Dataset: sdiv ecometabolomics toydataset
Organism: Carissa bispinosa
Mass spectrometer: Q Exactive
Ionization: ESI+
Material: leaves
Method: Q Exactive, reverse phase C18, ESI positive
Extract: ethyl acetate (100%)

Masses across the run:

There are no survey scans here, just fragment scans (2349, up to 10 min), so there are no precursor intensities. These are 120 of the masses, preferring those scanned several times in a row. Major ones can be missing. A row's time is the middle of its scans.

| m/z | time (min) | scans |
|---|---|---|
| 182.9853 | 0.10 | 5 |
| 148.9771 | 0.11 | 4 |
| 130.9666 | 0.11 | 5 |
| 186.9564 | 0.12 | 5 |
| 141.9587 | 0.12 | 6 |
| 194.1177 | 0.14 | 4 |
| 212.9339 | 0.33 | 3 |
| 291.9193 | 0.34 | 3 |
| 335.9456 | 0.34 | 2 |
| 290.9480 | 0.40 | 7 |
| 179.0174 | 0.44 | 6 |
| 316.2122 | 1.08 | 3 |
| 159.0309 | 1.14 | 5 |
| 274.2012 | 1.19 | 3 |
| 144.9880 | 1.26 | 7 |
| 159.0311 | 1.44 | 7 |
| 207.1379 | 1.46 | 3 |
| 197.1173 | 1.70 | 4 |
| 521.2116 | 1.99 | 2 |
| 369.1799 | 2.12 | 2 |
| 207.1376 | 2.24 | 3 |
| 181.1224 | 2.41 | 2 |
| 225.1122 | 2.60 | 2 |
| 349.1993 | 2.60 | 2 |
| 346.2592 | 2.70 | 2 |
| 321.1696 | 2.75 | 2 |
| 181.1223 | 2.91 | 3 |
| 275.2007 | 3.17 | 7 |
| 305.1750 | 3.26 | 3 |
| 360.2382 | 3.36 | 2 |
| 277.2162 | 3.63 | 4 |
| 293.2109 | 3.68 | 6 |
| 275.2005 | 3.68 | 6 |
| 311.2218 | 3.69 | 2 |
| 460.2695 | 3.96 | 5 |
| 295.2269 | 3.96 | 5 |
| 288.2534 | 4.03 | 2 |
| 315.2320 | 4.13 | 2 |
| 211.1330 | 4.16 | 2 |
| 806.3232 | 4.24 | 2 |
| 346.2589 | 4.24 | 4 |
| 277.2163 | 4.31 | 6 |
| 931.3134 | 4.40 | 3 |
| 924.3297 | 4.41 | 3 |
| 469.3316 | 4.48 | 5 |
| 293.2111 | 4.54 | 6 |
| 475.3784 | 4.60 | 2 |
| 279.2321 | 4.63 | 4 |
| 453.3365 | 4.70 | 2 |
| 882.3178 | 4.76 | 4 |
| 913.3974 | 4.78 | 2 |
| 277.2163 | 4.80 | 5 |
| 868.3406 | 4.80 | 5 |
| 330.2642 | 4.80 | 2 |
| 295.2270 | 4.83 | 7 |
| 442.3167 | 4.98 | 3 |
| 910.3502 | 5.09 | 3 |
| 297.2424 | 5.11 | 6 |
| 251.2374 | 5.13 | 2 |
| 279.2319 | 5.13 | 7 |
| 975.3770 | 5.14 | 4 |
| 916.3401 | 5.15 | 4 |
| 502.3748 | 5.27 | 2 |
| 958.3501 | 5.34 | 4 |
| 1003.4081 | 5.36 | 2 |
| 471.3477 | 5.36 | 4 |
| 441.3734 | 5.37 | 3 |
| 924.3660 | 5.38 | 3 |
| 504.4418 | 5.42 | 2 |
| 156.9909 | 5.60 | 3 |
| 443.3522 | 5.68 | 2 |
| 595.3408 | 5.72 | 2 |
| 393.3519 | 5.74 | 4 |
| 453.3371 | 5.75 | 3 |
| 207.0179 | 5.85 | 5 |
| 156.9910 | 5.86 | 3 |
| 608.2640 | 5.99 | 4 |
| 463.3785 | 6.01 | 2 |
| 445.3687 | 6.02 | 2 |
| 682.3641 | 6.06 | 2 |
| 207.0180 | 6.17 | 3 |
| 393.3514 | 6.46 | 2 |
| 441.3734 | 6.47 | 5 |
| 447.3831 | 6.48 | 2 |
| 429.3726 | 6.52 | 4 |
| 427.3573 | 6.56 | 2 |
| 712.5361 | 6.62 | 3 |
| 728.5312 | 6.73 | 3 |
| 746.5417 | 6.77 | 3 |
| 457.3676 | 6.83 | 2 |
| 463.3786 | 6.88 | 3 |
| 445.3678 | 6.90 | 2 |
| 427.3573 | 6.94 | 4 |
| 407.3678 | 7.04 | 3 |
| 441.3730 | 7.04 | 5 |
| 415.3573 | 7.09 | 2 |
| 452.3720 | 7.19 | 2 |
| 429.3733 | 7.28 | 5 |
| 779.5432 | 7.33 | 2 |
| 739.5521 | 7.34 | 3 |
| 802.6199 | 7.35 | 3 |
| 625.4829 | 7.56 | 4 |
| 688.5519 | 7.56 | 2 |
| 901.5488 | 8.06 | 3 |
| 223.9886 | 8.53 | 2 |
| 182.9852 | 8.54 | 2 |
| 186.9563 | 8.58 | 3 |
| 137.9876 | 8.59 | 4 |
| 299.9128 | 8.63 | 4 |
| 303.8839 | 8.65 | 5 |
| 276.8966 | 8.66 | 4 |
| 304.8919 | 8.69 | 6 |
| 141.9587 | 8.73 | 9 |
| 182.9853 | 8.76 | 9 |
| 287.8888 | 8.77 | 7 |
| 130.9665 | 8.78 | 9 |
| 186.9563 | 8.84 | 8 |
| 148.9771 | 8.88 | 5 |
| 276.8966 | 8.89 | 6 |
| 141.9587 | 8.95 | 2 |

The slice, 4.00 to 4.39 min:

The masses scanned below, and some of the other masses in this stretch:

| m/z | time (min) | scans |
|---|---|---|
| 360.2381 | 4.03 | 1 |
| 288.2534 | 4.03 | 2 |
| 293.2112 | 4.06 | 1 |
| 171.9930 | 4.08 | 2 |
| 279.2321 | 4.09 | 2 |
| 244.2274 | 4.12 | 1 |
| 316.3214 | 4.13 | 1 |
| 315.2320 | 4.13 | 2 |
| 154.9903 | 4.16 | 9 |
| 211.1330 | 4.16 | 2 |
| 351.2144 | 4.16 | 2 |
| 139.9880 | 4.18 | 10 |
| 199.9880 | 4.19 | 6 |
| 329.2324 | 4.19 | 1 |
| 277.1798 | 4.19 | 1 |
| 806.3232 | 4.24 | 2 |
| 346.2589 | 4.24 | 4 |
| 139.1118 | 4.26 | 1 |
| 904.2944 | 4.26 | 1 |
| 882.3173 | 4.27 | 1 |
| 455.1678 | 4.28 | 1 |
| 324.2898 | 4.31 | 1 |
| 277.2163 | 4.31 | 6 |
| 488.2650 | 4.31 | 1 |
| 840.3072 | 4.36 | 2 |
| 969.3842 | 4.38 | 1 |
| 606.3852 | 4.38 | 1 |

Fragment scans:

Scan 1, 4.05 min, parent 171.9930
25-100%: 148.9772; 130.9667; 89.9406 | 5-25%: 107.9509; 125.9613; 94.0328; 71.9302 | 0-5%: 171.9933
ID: Likely inorganic or metal-containing ion. Confidence 0.80.

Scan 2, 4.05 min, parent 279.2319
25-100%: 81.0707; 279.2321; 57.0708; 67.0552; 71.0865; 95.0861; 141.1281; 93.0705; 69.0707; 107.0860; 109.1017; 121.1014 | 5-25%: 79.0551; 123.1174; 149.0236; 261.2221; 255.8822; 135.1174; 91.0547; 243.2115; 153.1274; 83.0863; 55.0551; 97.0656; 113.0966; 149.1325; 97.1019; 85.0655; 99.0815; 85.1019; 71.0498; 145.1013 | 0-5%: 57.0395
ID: Ion formula C18H31O2+; adduct and structure open. Confidence 1.00.
Peaks: m/z 55.0551 C4H7+; m/z 57.0708 C4H9+; m/z 67.0552 C5H7+; m/z 69.0707 C5H9+; m/z 71.0498 C4H7O+; m/z 71.0865 C5H11+; m/z 79.0551 C6H7+; m/z 81.0707 C6H9+ (C12H22O2 lost); m/z 83.0863 C6H11+ (C12H20O2 lost); m/z 85.0655 C5H9O+ (C13H22O lost); m/z 85.1019 C6H13+ (C12H18O2 lost); m/z 91.0547 C7H7+ (C11H24O2 lost); m/z 93.0705 C7H9+ (C11H22O2 lost); m/z 95.0861 C7H11+ (C11H20O2 lost); m/z 97.0656 C6H9O+ (C12H22O lost); m/z 97.1019 C7H13+ (C11H18O2 lost); m/z 99.0815 C6H11O+ (C12H20O lost); m/z 107.0860 C8H11+ (C10H20O2 lost); m/z 109.1017 C8H13+ (C10H18O2 lost); m/z 113.0966 C7H13O+ (C11H18O lost); m/z 121.1014 C9H13+ (C9H18O2 lost); m/z 123.1174 C9H15+ (C9H16O2 lost); m/z 135.1174 C10H15+ (C8H16O2 lost); m/z 141.1281 C9H17O+ (C9H14O lost); m/z 145.1013 C11H13+; m/z 149.1325 C11H17+ (C7H14O2 lost); m/z 153.1274 C10H17O+ (C8H14O lost); m/z 243.2115 C18H27+ (2 H2O lost); m/z 261.2221 C18H29O+ (H2O lost); m/z 279.2321 C18H31O2+ (precursor)

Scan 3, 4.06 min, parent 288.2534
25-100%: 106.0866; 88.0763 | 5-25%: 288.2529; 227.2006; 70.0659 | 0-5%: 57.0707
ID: [M+H]+ of Lauryl diethanolamide (C16H33NO3); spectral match. CCCCCCCCCCCC(=O)N(CCO)CCO The spectrum does not place double bonds or branches.
Peaks: m/z 57.0707 C4H9+; m/z 70.0659 C4H8N+; m/z 88.0763 C4H10NO+; m/z 106.0866 C4H12NO2+ (C12H22O lost); m/z 227.2006 C14H27O2+ (C2H7NO lost); m/z 288.2529 C16H34NO3+ (precursor)

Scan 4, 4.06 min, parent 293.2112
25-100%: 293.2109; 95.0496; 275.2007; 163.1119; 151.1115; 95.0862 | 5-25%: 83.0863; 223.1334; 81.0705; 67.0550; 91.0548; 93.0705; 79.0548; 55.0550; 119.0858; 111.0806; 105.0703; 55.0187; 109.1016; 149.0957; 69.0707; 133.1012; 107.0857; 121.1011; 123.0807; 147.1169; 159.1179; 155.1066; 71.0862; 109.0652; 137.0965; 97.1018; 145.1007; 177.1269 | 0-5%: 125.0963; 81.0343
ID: Ion formula C18H29O3+; adduct and structure open. Confidence 1.00.
Peaks: m/z 55.0187 C3H3O+; m/z 55.0550 C4H7+; m/z 67.0550 C5H7+; m/z 69.0707 C5H9+; m/z 71.0862 C5H11+; m/z 79.0548 C6H7+; m/z 81.0343 C5H5O+; m/z 81.0705 C6H9+; m/z 83.0863 C6H11+; m/z 91.0548 C7H7+; m/z 93.0705 C7H9+; m/z 95.0496 C6H7O+ (C12H22O2 lost); m/z 95.0862 C7H11+ (C11H18O3 lost); m/z 97.1018 C7H13+ (C11H16O3 lost); m/z 105.0703 C8H9+ (C10H20O3 lost); m/z 107.0857 C8H11+ (C10H18O3 lost); m/z 109.0652 C7H9O+ (C11H20O2 lost); m/z 109.1016 C8H13+ (C10H16O3 lost); m/z 111.0806 C7H11O+ (C11H18O2 lost); m/z 119.0858 C9H11+ (C9H18O3 lost); m/z 121.1011 C9H13+ (C9H16O3 lost); m/z 123.0807 C8H11O+ (C10H18O2 lost); m/z 125.0963 C8H13O+ (C10H16O2 lost); m/z 133.1012 C10H13+ (C8H16O3 lost); m/z 137.0965 C9H13O+ (C9H16O2 lost); m/z 147.1169 C11H15+ (C7H14O3 lost); m/z 149.0957 C10H13O+ (C8H16O2 lost); m/z 151.1115 C10H15O+ (C8H14O2 lost); m/z 155.1066 C9H15O2+ (C9H14O lost); m/z 159.1179 C12H15+ (C6H14O3 lost); m/z 163.1119 C11H15O+ (C7H14O2 lost); m/z 223.1334 C13H19O3+ (C5H10 lost); m/z 275.2007 C18H27O2+ (H2O lost); m/z 293.2109 C18H29O3+ (precursor)

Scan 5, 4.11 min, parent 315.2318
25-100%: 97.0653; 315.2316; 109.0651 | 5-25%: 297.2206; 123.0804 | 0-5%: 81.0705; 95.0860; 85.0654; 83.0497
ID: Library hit: progesterone; C21H30O2; [M+H]+; CC(=O)C1CCC2C3CCC4=CC(=O)CCC4(C)C3CCC12C. Ambiguous: CC(=O)C1CCC2C3CC=C4CC(=O)CCC4(C)C3CCC12C fits too.
Peaks: m/z 81.0705 C6H9+; m/z 83.0497 C5H7O+; m/z 85.0654 C5H9O+; m/z 95.0860 C7H11+; m/z 97.0653 C6H9O+; m/z 109.0651 C7H9O+; m/z 123.0804 C8H11O+ (C13H20O lost); m/z 315.2316 C21H31O2+ (precursor)

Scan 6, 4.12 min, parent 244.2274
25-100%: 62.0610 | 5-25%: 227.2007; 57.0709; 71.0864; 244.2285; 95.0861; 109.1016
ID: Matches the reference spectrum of N-lauroylethanolamine. Formula C14H29NO2, ion [M+H]+, structure CCCCCCCCCCCC(=O)NCCO. In shorthand, NAE 12:0. Branching and double-bond position are not determined by this spectrum.
Peaks: m/z 57.0709 C4H9+ (C10H21NO2 lost); m/z 62.0610 C2H8NO+ (C12H22O lost); m/z 71.0864 C5H11+ (C9H19NO2 lost); m/z 95.0861 C7H11+; m/z 109.1016 C8H13+; m/z 227.2007 C14H27O2+ (NH3 lost); m/z 244.2285 C14H30NO2+ (precursor)

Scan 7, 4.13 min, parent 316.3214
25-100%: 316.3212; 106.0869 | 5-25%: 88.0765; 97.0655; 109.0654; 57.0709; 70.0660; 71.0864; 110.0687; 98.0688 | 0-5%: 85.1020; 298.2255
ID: Ion formula C19H42NO2+; adduct and structure open. Confidence 0.99.
Peaks: m/z 57.0709 C4H9+; m/z 71.0864 C5H11+; m/z 85.1020 C6H13+; m/z 97.0655 C6H9O+; m/z 316.3212 C19H42NO2+ (precursor)

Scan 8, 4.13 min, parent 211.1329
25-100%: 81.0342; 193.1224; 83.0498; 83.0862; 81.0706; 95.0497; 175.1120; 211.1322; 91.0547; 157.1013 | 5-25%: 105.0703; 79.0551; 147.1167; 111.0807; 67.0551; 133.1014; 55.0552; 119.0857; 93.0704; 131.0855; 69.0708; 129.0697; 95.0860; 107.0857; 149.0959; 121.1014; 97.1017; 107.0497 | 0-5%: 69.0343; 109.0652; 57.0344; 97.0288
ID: Ion formula C12H19O3+; adduct and structure open. Confidence 1.00.
Peaks: m/z 55.0552 C4H7+ (C8H12O3 lost); m/z 57.0344 C3H5O+ (C9H14O2 lost); m/z 67.0551 C5H7+ (C7H12O3 lost); m/z 69.0343 C4H5O+ (C8H14O2 lost); m/z 69.0708 C5H9+ (C7H10O3 lost); m/z 79.0551 C6H7+ (C6H12O3 lost); m/z 81.0342 C5H5O+ (C7H14O2 lost); m/z 81.0706 C6H9+ (C6H10O3 lost); m/z 83.0498 C5H7O+ (C7H12O2 lost); m/z 83.0862 C6H11+ (C6H8O3 lost); m/z 91.0547 C7H7+ (C5H12O3 lost); m/z 93.0704 C7H9+ (C5H10O3 lost); m/z 95.0497 C6H7O+ (C6H12O2 lost); m/z 95.0860 C7H11+ (C5H8O3 lost); m/z 97.0288 C5H5O2+ (C7H14O lost); m/z 97.1017 C7H13+ (C5H6O3 lost); m/z 105.0703 C8H9+ (C4H10O3 lost); m/z 107.0497 C7H7O+ (C5H12O2 lost); m/z 107.0857 C8H11+ (C4H8O3 lost); m/z 109.0652 C7H9O+ (C5H10O2 lost); m/z 111.0807 C7H11O+ (C5H8O2 lost); m/z 119.0857 C9H11+ (C3H8O3 lost); m/z 121.1014 C9H13+ (C3H6O3 lost); m/z 129.0697 C10H9+; m/z 131.0855 C10H11+; m/z 133.1014 C10H13+ (C2H6O3 lost); m/z 147.1167 C11H15+ (CH2O2 + H2O lost); m/z 149.0959 C10H13O+ (C2H6O2 lost); m/z 157.1013 C12H13+ (3 H2O lost); m/z 175.1120 C12H15O+ (2 H2O lost); m/z 193.1224 C12H17O2+ (H2O lost); m/z 211.1322 C12H19O3+ (precursor)

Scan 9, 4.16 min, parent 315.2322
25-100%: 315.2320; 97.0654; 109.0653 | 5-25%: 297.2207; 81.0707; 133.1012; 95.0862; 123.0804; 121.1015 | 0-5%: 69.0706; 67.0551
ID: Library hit: progesterone; C21H30O2; [M+H]+; CC(=O)C1CCC2C3CCC4=CC(=O)CCC4(C)C3CCC12C. Alternative with the same formula: CC(=O)C1CCC2C3CC=C4CC(=O)CCC4(C)C3CCC12C.
Peaks: m/z 67.0551 C5H7+; m/z 69.0706 C5H9+; m/z 81.0707 C6H9+; m/z 95.0862 C7H11+; m/z 97.0654 C6H9O+; m/z 109.0653 C7H9O+; m/z 121.1015 C9H13+ (C12H18O2 lost); m/z 123.0804 C8H11O+ (C13H20O lost); m/z 133.1012 C10H13+ (C11H18O2 lost); m/z 315.2320 C21H31O2+ (precursor)

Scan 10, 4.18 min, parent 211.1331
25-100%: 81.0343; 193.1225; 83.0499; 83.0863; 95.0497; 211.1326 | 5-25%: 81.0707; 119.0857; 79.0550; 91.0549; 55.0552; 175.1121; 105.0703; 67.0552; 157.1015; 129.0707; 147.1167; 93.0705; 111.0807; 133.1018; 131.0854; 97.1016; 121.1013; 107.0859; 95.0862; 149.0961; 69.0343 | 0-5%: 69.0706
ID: Ion formula C12H19O3+; adduct and structure open. Confidence 1.00.
Peaks: m/z 55.0552 C4H7+ (C8H12O3 lost); m/z 67.0552 C5H7+ (C7H12O3 lost); m/z 69.0343 C4H5O+ (C8H14O2 lost); m/z 69.0706 C5H9+ (C7H10O3 lost); m/z 79.0550 C6H7+ (C6H12O3 lost); m/z 81.0343 C5H5O+ (C7H14O2 lost); m/z 81.0707 C6H9+ (C6H10O3 lost); m/z 83.0499 C5H7O+ (C7H12O2 lost); m/z 83.0863 C6H11+ (C6H8O3 lost); m/z 91.0549 C7H7+ (C5H12O3 lost); m/z 93.0705 C7H9+ (C5H10O3 lost); m/z 95.0497 C6H7O+ (C6H12O2 lost); m/z 95.0862 C7H11+ (C5H8O3 lost); m/z 97.1016 C7H13+ (C5H6O3 lost); m/z 105.0703 C8H9+ (C4H10O3 lost); m/z 107.0859 C8H11+ (C4H8O3 lost); m/z 111.0807 C7H11O+ (C5H8O2 lost); m/z 119.0857 C9H11+ (C3H8O3 lost); m/z 121.1013 C9H13+ (C3H6O3 lost); m/z 129.0707 C10H9+; m/z 131.0854 C10H11+; m/z 133.1018 C10H13+ (C2H6O3 lost); m/z 147.1167 C11H15+ (CH2O2 + H2O lost); m/z 149.0961 C10H13O+ (C2H6O2 lost); m/z 157.1015 C12H13+ (3 H2O lost); m/z 175.1121 C12H15O+ (2 H2O lost); m/z 193.1225 C12H17O2+ (H2O lost); m/z 211.1326 C12H19O3+ (precursor)

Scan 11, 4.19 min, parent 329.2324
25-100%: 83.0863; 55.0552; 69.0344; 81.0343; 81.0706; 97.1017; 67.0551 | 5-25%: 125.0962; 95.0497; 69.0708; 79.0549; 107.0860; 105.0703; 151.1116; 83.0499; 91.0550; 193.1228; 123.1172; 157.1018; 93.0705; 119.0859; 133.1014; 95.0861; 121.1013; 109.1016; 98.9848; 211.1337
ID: Likely formula C18H32O5 ([M+H]+, ion C18H33O5+). Confidence 0.78.
Peaks: m/z 55.0552 C4H7+; m/z 67.0551 C5H7+; m/z 69.0344 C4H5O+; m/z 69.0708 C5H9+; m/z 79.0549 C6H7+; m/z 81.0343 C5H5O+; m/z 81.0706 C6H9+; m/z 83.0499 C5H7O+; m/z 83.0863 C6H11+; m/z 91.0550 C7H7+; m/z 93.0705 C7H9+; m/z 95.0497 C6H7O+; m/z 95.0861 C7H11+; m/z 97.1017 C7H13+; m/z 105.0703 C8H9+; m/z 107.0860 C8H11+; m/z 109.1016 C8H13+; m/z 119.0859 C9H11+; m/z 121.1013 C9H13+; m/z 123.1172 C9H15+; m/z 125.0962 C8H13O+; m/z 133.1014 C10H13+; m/z 151.1116 C10H15O+ (C8H18O4 lost); m/z 157.1018 C12H13+; m/z 211.1337 C12H19O3+ (C6H14O2 lost)

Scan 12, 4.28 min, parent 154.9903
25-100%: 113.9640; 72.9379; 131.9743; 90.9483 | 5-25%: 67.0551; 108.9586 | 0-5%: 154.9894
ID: Likely inorganic or metal-containing ion. Confidence 0.80.

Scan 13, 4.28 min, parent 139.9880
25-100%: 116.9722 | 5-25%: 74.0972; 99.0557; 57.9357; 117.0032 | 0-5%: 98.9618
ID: Likely inorganic or metal-containing ion. A better scan would help confirm this. Confidence 0.78.

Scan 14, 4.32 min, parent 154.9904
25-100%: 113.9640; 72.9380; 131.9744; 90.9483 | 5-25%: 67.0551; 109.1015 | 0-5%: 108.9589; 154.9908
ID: Likely inorganic or metal-containing ion. Confidence 0.80.

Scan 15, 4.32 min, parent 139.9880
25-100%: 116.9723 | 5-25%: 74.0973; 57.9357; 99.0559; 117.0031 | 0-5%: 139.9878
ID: Likely inorganic or metal-containing ion. A better scan would help confirm this. Confidence 0.78.

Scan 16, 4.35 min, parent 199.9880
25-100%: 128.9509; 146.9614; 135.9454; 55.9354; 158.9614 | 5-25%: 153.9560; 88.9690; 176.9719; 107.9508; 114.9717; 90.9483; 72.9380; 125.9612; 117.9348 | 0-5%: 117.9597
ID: Likely inorganic or metal-containing ion. Confidence 0.80.

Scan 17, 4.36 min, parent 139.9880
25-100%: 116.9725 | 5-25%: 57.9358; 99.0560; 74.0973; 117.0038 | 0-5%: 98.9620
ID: Likely inorganic or metal-containing ion. A better scan would help confirm this. Confidence 0.78.

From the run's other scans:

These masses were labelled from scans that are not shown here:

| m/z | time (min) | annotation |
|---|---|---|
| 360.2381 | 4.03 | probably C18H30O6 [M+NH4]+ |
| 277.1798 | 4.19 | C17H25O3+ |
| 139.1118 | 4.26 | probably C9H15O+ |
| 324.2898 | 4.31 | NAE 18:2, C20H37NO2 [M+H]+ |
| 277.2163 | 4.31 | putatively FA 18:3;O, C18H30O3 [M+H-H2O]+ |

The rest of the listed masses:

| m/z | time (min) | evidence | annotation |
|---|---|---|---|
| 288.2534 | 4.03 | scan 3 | putatively Lauryl diethanolamide or an isomer, C16H33NO3 [M+H]+, usually a lab contaminant |
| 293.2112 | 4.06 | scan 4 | C18H29O3+ |
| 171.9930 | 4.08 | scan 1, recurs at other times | probably an inorganic or metal-containing ion (perhaps background, or a peak's tail) |
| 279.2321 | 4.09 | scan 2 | C18H31O2+ |
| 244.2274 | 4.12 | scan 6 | putatively N-lauroylethanolamine or an isomer, C14H29NO2 [M+H]+ |
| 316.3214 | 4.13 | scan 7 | C19H42NO2+ |
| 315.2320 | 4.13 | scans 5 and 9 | putatively progesterone or an isomer, C21H30O2 [M+H]+ |
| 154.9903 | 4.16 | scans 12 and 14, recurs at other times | probably an inorganic or metal-containing ion (perhaps background, or a peak's tail) |
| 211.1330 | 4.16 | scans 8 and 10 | C12H19O3+ |
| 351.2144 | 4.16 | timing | probably [M+Na]+ of the molecule that gives 329.2324 (C18H32O5) |
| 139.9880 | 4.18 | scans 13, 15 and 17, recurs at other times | probably an inorganic or metal-containing ion (perhaps background, or a peak's tail) |
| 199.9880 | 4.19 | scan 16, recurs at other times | probably an inorganic or metal-containing ion (perhaps background, or a peak's tail) |
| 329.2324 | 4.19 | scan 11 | probably C18H32O5 [M+H]+ |
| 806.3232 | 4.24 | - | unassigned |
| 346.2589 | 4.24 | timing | probably [M+NH4]+ of the molecule that gives 329.2324 (C18H32O5) |
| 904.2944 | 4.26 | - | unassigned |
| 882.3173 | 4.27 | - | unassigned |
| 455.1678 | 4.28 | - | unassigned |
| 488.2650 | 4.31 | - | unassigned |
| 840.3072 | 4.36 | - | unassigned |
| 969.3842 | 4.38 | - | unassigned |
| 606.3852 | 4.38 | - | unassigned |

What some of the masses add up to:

- At 4.19 min, 3 masses probably come from one molecule, C18H32O5: 329.2324 [M+H]+, 351.2144 [M+Na]+ and 346.2589 [M+NH4]+.